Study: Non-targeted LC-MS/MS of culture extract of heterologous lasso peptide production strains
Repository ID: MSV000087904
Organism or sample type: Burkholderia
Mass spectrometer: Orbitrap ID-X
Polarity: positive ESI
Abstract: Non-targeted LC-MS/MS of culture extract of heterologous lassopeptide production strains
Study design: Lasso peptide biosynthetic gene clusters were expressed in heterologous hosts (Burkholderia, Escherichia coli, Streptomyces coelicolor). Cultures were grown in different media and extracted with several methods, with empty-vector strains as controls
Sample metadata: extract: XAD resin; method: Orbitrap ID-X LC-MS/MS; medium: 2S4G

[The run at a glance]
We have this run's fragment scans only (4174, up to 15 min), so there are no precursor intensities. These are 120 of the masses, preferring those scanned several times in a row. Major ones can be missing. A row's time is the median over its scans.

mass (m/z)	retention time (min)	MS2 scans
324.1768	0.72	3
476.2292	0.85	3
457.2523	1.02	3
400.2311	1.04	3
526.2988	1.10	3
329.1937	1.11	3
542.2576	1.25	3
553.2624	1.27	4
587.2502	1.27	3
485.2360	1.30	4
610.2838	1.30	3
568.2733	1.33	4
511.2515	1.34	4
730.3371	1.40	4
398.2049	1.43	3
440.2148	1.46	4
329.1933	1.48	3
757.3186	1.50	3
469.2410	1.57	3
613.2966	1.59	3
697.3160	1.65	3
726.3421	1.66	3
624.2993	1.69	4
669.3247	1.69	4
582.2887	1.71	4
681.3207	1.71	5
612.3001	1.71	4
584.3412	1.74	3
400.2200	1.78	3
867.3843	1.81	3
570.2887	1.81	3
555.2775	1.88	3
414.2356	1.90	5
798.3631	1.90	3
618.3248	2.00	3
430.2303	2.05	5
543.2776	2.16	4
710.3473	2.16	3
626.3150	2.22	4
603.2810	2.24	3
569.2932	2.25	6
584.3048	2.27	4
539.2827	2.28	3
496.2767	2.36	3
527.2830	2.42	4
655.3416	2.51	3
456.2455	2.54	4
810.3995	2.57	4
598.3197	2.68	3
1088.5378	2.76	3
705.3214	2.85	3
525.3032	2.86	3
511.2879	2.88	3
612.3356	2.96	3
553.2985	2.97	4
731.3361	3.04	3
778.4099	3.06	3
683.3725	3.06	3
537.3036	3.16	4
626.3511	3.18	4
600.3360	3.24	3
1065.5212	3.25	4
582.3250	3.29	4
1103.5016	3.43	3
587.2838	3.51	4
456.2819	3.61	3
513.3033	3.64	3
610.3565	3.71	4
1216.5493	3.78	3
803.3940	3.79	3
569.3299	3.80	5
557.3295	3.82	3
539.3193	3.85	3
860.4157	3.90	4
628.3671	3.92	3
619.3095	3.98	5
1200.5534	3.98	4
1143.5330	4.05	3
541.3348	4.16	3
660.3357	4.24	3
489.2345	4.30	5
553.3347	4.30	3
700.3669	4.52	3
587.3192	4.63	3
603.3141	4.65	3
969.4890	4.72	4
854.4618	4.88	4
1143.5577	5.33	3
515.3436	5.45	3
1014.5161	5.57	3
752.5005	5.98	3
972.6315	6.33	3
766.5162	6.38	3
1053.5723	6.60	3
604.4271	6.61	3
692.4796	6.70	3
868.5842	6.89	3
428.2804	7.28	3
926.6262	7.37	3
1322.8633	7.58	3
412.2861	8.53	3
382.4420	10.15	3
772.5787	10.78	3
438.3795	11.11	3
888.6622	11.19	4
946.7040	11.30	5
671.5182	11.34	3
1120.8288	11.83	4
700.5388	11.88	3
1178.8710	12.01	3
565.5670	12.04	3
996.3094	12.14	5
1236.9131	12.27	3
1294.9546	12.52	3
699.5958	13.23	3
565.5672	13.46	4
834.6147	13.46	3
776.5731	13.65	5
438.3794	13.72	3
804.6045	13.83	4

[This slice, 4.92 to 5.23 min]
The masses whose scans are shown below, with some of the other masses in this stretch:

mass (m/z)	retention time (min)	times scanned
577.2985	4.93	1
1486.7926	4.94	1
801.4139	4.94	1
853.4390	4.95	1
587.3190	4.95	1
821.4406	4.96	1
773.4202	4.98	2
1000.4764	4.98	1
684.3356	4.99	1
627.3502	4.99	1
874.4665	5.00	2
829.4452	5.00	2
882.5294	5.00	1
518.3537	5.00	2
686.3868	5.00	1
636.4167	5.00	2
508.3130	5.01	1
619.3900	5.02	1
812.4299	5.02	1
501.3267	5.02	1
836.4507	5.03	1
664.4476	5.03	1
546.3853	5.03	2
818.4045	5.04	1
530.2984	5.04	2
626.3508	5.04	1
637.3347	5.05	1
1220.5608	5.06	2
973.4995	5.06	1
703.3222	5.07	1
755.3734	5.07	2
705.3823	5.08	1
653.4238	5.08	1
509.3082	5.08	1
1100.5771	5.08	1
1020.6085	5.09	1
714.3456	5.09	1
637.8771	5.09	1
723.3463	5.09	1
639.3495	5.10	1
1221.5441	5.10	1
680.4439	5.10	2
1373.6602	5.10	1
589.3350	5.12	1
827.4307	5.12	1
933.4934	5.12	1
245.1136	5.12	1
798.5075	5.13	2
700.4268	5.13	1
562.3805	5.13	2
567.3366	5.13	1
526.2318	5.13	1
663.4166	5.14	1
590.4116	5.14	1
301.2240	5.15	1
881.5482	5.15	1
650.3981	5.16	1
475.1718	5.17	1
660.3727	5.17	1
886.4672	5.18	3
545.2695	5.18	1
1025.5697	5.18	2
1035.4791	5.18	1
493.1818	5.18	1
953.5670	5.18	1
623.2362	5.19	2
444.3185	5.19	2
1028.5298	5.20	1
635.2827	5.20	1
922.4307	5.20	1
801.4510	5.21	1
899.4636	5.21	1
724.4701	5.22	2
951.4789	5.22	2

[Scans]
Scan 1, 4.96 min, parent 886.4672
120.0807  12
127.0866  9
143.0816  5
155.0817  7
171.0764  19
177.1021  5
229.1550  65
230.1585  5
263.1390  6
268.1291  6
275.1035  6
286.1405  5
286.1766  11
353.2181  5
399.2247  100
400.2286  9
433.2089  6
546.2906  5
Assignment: By mass alone: 171.0764 C7H11N2O3+, 143.0816 C6H11N2O2+, 120.0807 C8H10N+.

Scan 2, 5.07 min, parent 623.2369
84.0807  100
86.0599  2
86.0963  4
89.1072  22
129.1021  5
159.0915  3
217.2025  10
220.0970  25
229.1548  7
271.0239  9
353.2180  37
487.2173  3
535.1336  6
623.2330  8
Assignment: By mass alone: 129.1021 C6H13N2O+, 89.1072 C4H13N2+, 84.0807 C5H10N+. Possible markers: 84.0807 (lysine or pipecolate immonium).

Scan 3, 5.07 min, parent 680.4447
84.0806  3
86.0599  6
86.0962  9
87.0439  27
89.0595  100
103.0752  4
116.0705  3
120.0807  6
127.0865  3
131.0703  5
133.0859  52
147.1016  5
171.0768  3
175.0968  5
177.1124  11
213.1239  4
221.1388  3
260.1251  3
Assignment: [M+NH4]+ of C30H62O15; a weak lead is OCCOCCOCCOCCOCCOCCOCCCCOCCOCCOCCOCCOCCOCCOCCO or something close to it. Confidence 0.51. Likely class: Organooxygen compounds.
Peak assignments:
87.0439 = C4H7O2+
89.0595 = C4H9O2+
131.0703 = C6H11O3+
133.0859 = C6H13O3+
147.1016 = C7H15O3+
175.0968 = C8H15O4+
177.1124 = C8H17O4+

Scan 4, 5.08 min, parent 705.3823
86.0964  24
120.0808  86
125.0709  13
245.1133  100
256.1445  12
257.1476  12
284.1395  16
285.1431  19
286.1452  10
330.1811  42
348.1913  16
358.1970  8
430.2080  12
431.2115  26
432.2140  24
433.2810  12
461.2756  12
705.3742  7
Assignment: By mass alone: 125.0709 C6H9N2O+, 120.0808 C8H10N+, 86.0964 C5H12N+. Possible markers: 120.0808 (phenylalanine immonium), 86.0964 (leucine or isoleucine immonium).

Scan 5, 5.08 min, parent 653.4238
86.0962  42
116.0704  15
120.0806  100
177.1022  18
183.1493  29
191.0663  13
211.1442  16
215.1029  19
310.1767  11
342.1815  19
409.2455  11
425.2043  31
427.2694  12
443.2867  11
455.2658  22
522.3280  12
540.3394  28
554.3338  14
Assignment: Ion formula probably C32H57N6O8+. Confidence 0.51.
Peak assignments:
86.0962 = C5H12N+
116.0704 = C5H10NO2+
120.0806 = C8H10N+
177.1022 = C10H13N2O+
183.1493 = C10H19N2O+
191.0663 = C6H11N2O5+
211.1442 = C11H19N2O2+
215.1029 = C9H15N2O4+
310.1767 = C15H24N3O4+
342.1815 = C19H24N3O3+
409.2455 = C20H33N4O5+
425.2043 = C19H29N4O7+
427.2694 = C23H39O7+
443.2867 = C21H39N4O6+
455.2658 = C24H39O8+
522.3280 = C26H44N5O6+
540.3394 = C26H46N5O7+
554.3338 = C30H44N5O5+

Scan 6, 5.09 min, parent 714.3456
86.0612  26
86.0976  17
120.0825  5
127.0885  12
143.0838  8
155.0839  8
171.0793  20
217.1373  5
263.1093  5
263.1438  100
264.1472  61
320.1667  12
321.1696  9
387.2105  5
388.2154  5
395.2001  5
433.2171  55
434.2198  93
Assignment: Likely formula C34H47N7O10 ([M+H]+, ion C34H48N7O10+). A better scan would help confirm this. Confidence 0.90.
Peak assignments:
171.0793 = C10H9N3+•
263.1093 = C7H15N6O5+
263.1438 = C19H19O+
264.1472 = C14H20N2O3+•
320.1667 = C10H22N7O5+
321.1696 = C18H25O5+
388.2154 = C11H30N7O8+
395.2001 = C28H27O2+

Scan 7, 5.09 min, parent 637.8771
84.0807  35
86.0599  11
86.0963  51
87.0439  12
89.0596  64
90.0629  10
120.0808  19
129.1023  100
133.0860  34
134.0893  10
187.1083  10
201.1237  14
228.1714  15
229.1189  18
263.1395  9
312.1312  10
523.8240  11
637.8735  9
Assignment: By mass alone: 133.0860 C6H13O3+, 129.1023 C6H13N2O+, 120.0808 C8H10N+, 89.0596 C4H9O2+, 87.0439 C4H7O2+, 86.0963 C5H12N+, 86.0599 C4H8NO+, 84.0807 C5H10N+. Possible markers: 133.0860 (polyethylene glycol unit), 120.0808 (phenylalanine immonium), 89.0596 (polyethylene glycol unit).

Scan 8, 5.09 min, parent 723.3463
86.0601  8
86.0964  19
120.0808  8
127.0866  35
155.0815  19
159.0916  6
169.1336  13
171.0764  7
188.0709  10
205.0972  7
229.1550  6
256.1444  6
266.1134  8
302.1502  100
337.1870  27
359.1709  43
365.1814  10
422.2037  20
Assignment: By mass alone: 171.0764 C7H11N2O3+, 169.1336 C9H17N2O+, 159.0916 C10H11N2+, 120.0808 C8H10N+, 86.0964 C5H12N+, 86.0601 C4H8NO+. Possible markers: 86.0964 (leucine or isoleucine immonium).

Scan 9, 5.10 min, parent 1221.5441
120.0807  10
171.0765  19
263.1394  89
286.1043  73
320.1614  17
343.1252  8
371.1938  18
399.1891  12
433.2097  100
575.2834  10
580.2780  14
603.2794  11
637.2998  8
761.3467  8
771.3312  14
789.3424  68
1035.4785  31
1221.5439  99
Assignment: By mass alone: 171.0765 C7H11N2O3+, 120.0807 C8H10N+.

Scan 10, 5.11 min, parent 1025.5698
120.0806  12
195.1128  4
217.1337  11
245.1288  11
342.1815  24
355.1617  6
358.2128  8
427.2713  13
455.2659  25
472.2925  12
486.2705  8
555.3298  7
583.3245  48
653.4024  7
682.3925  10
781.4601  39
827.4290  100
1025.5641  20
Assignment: Ion formula probably C50H77N10O13+. Confidence 0.55.
Peak assignments:
120.0806 = C8H10N+
195.1128 = C10H15N2O2+
217.1337 = C13H17N2O+
245.1288 = C14H17N2O2+
342.1815 = C19H24N3O3+
358.2128 = C20H28N3O3+
427.2713 = C24H35N4O3+
1025.5641 = C50H77N10O13+ precursor

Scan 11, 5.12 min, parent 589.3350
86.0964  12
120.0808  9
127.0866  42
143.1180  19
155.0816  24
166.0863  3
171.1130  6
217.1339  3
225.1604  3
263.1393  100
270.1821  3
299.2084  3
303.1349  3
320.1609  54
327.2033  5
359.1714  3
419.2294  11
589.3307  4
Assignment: By mass alone: 171.1130 C8H15N2O2+, 143.1180 C7H15N2O+, 120.0808 C8H10N+, 86.0964 C5H12N+. Tentative formulas, best first: C29H45N6O7+ 0.13.

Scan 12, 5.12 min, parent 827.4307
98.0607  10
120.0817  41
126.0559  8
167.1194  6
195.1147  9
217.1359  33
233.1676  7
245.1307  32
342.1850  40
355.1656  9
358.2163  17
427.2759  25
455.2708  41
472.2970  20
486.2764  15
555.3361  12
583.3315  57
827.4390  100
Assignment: By mass alone: 98.0607 C5H8NO+.

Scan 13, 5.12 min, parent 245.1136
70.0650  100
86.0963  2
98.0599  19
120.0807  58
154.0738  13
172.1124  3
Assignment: The ion is C10H17N2O5+. Confidence 0.98. Likely class: Carboxylic acids and derivatives. A better scan would help confirm this.
Peak assignments:
70.0650 = C4H8N+
98.0599 = C5H8NO+
120.0807 = C8H10N+
154.0738 = C7H10N2O2+•

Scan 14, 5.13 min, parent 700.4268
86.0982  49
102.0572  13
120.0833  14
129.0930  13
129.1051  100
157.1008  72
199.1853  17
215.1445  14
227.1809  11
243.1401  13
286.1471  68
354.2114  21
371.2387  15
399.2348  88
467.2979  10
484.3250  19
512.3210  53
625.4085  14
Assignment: Ion formula probably C32H58N7O10+. This spectrum alone may not be enough to confirm it. Confidence 0.59.
Peak assignments:
157.1008 = C12H13+
354.2114 = C15H32NO8+

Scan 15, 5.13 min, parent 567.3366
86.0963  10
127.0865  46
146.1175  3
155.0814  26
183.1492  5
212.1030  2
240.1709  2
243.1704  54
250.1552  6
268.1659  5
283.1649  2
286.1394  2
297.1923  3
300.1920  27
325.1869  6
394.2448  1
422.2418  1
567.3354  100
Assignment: By mass alone: 86.0963 C5H12N+. Possible markers: 86.0963 (leucine or isoleucine immonium).

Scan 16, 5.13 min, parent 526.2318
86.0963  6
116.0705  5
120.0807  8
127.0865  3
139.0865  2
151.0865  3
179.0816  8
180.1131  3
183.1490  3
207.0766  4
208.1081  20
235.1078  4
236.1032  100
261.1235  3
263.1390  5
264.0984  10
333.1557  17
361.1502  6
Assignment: Likely formula C26H31N5O7 ([M+H]+, ion C26H32N5O7+). Confidence 0.80.
Peak assignments:
86.0963 = C5H12N+
116.0705 = C5H10NO2+
120.0807 = C8H10N+
179.0816 = C9H11N2O2+
208.1081 = C10H14N3O2+
236.1032 = C11H14N3O3+
263.1390 = C14H19N2O3+
264.0984 = C12H14N3O4+
333.1557 = C16H21N4O4+
361.1502 = C17H21N4O5+

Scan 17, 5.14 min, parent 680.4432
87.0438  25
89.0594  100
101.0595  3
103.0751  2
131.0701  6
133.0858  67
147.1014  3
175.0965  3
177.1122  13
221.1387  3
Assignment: [M+NH4]+ of C30H62O15; a weak lead is OCCOCCOCCOCCOCCOCCOCCCCOCCOCCOCCOCCOCCOCCOCCO or something close to it. Confidence 0.52. Likely class: Organooxygen compounds.
Peak assignments:
87.0438 = C4H7O2+
89.0594 = C4H9O2+
131.0701 = C6H11O3+
133.0858 = C6H13O3+
177.1122 = C8H17O4+

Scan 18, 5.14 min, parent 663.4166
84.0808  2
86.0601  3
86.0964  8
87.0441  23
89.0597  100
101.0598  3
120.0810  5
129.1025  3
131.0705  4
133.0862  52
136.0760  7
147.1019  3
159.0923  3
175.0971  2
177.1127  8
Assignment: Elutes with scan 3, and together they fit one molecule, C30H62O15, as [M+NH4]+ there and [M+H]+ here. The ion is then C30H63O15+.
Peak assignments:
87.0441 = C4H7O2+
89.0597 = C4H9O2+
131.0705 = C6H11O3+
133.0862 = C6H13O3+
177.1127 = C8H17O4+

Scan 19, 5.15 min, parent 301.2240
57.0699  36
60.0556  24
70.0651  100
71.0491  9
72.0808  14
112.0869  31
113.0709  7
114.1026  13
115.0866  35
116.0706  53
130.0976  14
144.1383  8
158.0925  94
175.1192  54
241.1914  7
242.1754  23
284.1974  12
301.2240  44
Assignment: Likely formula C14H28N4O3 ([M+H]+, ion C14H29N4O3+). Confidence 1.00.
Chance of each structure for C14H28N4O3 [M+H]+:
0.12 5-(diaminomethylideneamino)-2-(octanoylamino)pentanoic acid, CCCCCCCC(=O)NC(CCCNC(=N)N)C(=O)O (in silico)
0.88 none of these
Peak assignments:
57.0699 = C4H9+
70.0651 = C4H8N+
71.0491 = C4H7O+
72.0808 = C4H10N+
112.0869 = C5H10N3+
113.0709 = C5H9N2O+
114.1026 = C5H12N3+
115.0866 = C5H11N2O+
116.0706 = C5H10NO2+
130.0976 = C5H12N3O+
144.1383 = C8H18NO+
158.0925 = C6H12N3O2+
175.1192 = C6H15N4O2+
241.1914 = C13H25N2O2+
242.1754 = C13H24NO3+
284.1974 = C14H26N3O3+
301.2240 = C14H29N4O3+ precursor

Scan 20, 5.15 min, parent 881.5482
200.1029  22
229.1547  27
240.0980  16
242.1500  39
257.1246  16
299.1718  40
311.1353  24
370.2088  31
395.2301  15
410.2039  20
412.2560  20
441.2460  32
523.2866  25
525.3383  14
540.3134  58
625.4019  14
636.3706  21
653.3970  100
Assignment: Unknown.

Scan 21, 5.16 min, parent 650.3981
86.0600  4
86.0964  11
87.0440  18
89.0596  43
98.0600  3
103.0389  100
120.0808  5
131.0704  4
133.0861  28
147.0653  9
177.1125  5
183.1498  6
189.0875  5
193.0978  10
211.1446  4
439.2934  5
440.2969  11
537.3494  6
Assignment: Likely formula C28H56O15 ([M+NH4]+, ion C28H60NO15+). Confidence 0.94.
Chance of each structure for C28H56O15 [M+NH4]+:
0.06 CCOC(=O)COCCOCCOCCOCCOCCOCCOCCOCCOCCOCCOCCOCCO (in silico)
0.04 COC(=O)CCOCCOCCOCCOCCOCCOCCOCCOCCOCCOCCOCCOCCO
0.90 none of these
Peak assignments:
87.0440 = C4H7O2+
89.0596 = C4H9O2+
103.0389 = C4H7O3+
131.0704 = C6H11O3+
133.0861 = C6H13O3+
147.0653 = C6H11O4+
177.1125 = C8H17O4+

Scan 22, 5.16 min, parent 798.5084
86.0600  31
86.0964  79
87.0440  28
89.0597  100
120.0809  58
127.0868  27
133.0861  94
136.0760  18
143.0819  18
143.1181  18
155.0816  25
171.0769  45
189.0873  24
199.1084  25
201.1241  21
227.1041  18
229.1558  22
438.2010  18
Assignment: By mass alone: 171.0769 C7H11N2O3+, 143.1181 C7H15N2O+, 143.0819 C6H11N2O2+, 136.0760 C8H10NO+, 133.0861 C6H13O3+, 120.0809 C8H10N+, 89.0597 C4H9O2+, 87.0440 C4H7O2+, 86.0964 C5H12N+, 86.0600 C4H8NO+. Possible markers: 136.0760 (tyrosine immonium), 133.0861 (polyethylene glycol unit), 120.0809 (phenylalanine immonium).

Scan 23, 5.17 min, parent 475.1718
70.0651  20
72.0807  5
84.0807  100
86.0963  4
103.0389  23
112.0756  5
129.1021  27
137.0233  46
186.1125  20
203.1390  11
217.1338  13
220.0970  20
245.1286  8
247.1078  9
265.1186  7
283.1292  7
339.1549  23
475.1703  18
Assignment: The ion is C23H27N2O9+. This ion alone may not settle the call. Confidence 0.94.
Peak assignments:
70.0651 = C4H8N+
72.0807 = C4H10N+
84.0807 = C5H10N+
86.0963 = C5H12N+
103.0389 = C4H7O3+
112.0756 = C6H10NO+
129.1021 = C6H13N2O+
137.0233 = C7H5O3+
186.1125 = C9H16NO3+
203.1390 = C9H19N2O3+
217.1338 = C13H17N2O+
220.0970 = C12H14NO3+
245.1286 = C14H17N2O2+
247.1078 = C13H15N2O3+
265.1186 = C13H17N2O4+
283.1292 = C13H19N2O5+
339.1549 = C16H23N2O6+
475.1703 = C23H27N2O9+ precursor

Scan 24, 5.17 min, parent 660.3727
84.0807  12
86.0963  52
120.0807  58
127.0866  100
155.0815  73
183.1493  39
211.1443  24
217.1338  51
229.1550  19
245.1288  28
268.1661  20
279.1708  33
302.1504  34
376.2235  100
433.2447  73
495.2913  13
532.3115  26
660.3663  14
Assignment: Likely formula C32H49N7O8 ([M+H]+, ion C32H50N7O8+). Confidence 0.75.
Peak assignments:
84.0807 = C5H10N+
86.0963 = C5H12N+
120.0807 = C8H10N+
183.1493 = C10H19N2O+
211.1443 = C11H19N2O2+
217.1338 = C13H17N2O+
229.1550 = C11H21N2O3+
245.1288 = C14H17N2O2+
268.1661 = C13H22N3O3+
279.1708 = C15H23N2O3+
302.1504 = C16H20N3O3+
433.2447 = C22H33N4O5+
495.2913 = C23H39N6O6+
660.3663 = C32H50N7O8+ precursor

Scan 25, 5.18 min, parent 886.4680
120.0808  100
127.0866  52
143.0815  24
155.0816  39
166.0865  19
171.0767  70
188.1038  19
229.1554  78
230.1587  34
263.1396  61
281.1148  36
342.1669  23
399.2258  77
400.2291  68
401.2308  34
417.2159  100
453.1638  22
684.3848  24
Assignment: By mass alone: 171.0767 C7H11N2O3+, 143.0815 C6H11N2O2+, 120.0808 C8H10N+. Possible markers: 120.0808 (phenylalanine immonium).

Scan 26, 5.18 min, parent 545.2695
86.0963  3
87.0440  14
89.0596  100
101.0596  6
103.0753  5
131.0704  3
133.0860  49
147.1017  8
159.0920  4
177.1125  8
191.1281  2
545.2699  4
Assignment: By mass alone: 147.1017 C7H15O3+, 133.0860 C6H13O3+, 103.0753 C5H11O2+, 101.0596 C5H9O2+, 89.0596 C4H9O2+, 87.0440 C4H7O2+. Possible markers: 133.0860 (polyethylene glycol unit), 89.0596 (polyethylene glycol unit). Tentative formulas, best first: C25H41N2O11+ 0.27; C29H41N2O6S+ 0.25.

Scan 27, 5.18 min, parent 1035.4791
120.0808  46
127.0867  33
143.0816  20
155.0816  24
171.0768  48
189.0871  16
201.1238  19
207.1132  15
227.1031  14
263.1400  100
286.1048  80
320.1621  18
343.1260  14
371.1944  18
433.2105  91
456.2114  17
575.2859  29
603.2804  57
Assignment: Ion formula probably C49H67N10O15+. This ion alone may not settle the call. Confidence 0.61.
Peak assignments:
120.0808 = C8H10N+
143.0816 = C6H11N2O2+
171.0768 = C7H11N2O3+
189.0871 = C7H13N2O4+
201.1238 = C9H17N2O3+
207.1132 = C11H15N2O2+
227.1031 = C10H15N2O4+
263.1400 = C14H19N2O3+

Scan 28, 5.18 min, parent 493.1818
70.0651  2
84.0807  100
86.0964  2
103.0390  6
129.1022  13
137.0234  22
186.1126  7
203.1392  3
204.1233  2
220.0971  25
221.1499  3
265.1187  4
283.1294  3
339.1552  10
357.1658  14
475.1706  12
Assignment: Likely formula C23H28N2O10 ([M+H]+, ion C23H29N2O10+). Confidence 1.00.
Chance of each structure for C23H28N2O10 [M+H]+:
0.13 O=C(NCCCCC(NC(=O)c1cccc(O)c1O)C(=O)OCC(O)CO)c1cccc(O)c1O (in silico)
0.03 O=C(NCCCCC(NC(=O)c1cccc(O)c1O)C(=O)OC(CO)CO)c1cccc(O)c1O (in silico)
0.84 none of these
Peak assignments:
84.0807 = C5H10N+
103.0390 = C4H7O3+
129.1022 = C6H13N2O+
137.0234 = C7H5O3+
186.1126 = C9H16NO3+
220.0971 = C12H14NO3+
265.1187 = C13H17N2O4+
339.1552 = C16H23N2O6+
357.1658 = C16H25N2O7+
475.1706 = C23H27N2O9+

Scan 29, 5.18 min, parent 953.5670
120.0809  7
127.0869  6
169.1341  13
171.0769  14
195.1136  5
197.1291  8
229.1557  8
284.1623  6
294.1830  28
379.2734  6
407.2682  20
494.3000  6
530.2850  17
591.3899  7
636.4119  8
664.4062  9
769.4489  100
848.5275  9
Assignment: By mass alone: 171.0769 C7H11N2O3+, 169.1341 C9H17N2O+, 120.0809 C8H10N+.

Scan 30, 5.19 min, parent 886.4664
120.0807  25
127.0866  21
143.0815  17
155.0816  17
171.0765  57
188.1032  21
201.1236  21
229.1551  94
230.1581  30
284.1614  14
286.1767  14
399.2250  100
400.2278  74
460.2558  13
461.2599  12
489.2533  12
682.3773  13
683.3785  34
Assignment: By mass alone: 171.0765 C7H11N2O3+, 143.0815 C6H11N2O2+, 120.0807 C8H10N+. Possible markers: 120.0807 (phenylalanine immonium).

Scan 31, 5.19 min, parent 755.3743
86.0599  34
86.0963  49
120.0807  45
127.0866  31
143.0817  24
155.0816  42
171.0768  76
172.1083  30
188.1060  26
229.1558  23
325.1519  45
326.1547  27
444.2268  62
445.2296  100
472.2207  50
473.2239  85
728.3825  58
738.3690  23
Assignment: By mass alone: 172.1083 C7H14N3O2+, 171.0768 C7H11N2O3+, 143.0817 C6H11N2O2+, 120.0807 C8H10N+, 86.0963 C5H12N+, 86.0599 C4H8NO+. Possible markers: 120.0807 (phenylalanine immonium), 86.0963 (leucine or isoleucine immonium).

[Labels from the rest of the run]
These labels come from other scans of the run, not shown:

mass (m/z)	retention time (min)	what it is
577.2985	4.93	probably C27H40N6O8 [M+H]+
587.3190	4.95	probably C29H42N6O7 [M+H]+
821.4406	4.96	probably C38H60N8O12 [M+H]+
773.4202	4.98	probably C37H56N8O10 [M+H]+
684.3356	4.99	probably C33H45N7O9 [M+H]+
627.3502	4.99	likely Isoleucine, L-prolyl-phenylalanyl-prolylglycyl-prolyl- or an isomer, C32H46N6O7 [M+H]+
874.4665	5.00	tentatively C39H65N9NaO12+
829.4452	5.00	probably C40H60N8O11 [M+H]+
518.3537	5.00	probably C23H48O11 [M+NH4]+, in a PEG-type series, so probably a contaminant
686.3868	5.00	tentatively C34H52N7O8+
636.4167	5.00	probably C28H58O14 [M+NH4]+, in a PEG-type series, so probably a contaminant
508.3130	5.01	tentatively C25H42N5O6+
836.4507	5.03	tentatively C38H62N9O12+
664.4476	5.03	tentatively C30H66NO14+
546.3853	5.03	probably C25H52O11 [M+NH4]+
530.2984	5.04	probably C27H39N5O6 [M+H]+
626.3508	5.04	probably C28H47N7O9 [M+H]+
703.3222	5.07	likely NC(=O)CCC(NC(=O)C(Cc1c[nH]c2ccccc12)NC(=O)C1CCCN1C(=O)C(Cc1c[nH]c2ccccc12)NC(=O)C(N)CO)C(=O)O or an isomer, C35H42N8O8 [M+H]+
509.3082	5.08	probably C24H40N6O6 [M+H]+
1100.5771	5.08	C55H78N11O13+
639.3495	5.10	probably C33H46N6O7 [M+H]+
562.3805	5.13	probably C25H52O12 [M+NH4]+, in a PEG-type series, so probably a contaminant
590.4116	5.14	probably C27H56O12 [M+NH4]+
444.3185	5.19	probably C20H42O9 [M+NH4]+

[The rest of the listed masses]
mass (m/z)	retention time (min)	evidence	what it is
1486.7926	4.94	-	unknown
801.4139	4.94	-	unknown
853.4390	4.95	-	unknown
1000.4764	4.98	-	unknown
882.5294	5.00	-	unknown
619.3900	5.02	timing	probably [M+H]+ of the molecule that gives 636.4167 (C28H58O14), in a PEG-type series, so probably a contaminant
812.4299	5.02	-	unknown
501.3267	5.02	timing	probably [M+H]+ of the molecule that gives 518.3537 (C23H48O11), in a PEG-type series, so probably a contaminant
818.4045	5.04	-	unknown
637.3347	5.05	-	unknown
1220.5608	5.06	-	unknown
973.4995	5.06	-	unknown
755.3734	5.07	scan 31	unknown
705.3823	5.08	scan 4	unknown
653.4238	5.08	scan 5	tentatively C32H57N6O8+
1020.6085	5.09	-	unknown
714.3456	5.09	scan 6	probably C34H47N7O10 [M+H]+
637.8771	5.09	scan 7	unknown
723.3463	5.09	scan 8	unknown
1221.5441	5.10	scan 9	unknown
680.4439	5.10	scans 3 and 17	tentatively OCCOCCOCCOCCOCCOCCOCCCCOCCOCCOCCOCCOCCOCCOCCO or an isomer, C30H62O15 [M+NH4]+, usually a lab contaminant
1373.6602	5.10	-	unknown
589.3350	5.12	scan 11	unknown
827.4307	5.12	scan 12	unknown
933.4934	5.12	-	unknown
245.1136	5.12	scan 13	probably C10H17N2O5+
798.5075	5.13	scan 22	unknown
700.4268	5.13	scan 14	tentatively C32H58N7O10+
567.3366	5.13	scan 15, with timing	probably [M+Na]+ of the molecule that gives 562.3805 (C25H52O12), in a PEG-type series, so probably a contaminant
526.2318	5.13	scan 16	probably C26H31N5O7 [M+H]+
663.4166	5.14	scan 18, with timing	probably [M+H]+ of the molecule that gives 680.4439 (C30H62O15), usually a lab contaminant
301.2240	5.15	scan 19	probably C14H28N4O3 [M+H]+
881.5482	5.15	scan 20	unknown
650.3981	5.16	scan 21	probably C28H56O15 [M+NH4]+
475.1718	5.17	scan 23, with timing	probably [M+H-H2O]+ of the molecule that gives 493.1818 (C23H28N2O10)
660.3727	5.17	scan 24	probably C32H49N7O8 [M+H]+
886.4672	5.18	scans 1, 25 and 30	unknown
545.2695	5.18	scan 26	unknown
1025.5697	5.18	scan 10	tentatively C50H77N10O13+
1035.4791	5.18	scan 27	tentatively C49H67N10O15+
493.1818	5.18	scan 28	probably C23H28N2O10 [M+H]+
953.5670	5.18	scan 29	unknown
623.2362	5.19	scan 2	unknown
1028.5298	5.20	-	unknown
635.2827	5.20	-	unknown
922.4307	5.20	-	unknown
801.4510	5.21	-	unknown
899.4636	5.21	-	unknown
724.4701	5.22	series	likely a PEG-type polymer or detergent, one of a series with steps of C2H4O
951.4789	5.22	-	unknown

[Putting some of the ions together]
- At 5.00 min, 2 masses probably come from one molecule, C23H48O11, in a PEG-type series, so probably a contaminant: 518.3537 [M+NH4]+ and 501.3267 [M+H]+.
- At 5.00 min, 2 masses probably come from one molecule, C28H58O14, in a PEG-type series, so probably a contaminant: 636.4167 [M+NH4]+ and 619.3900 [M+H]+.
- At 5.10 min, 2 masses probably come from one molecule, tentatively OCCOCCOCCOCCOCCOCCOCCCCOCCOCCOCCOCCOCCOCCOCCO or an isomer (C30H62O15), usually a lab contaminant: 680.4439 [M+NH4]+ and 663.4166 [M+H]+.
- At 5.13 min, 2 masses probably come from one molecule, C25H52O12, in a PEG-type series, so probably a contaminant: 562.3805 [M+NH4]+ and 567.3366 [M+Na]+.
- At 5.18 min, 2 masses probably come from one molecule, C23H28N2O10: 493.1818 [M+H]+ and 475.1718 [M+H-H2O]+.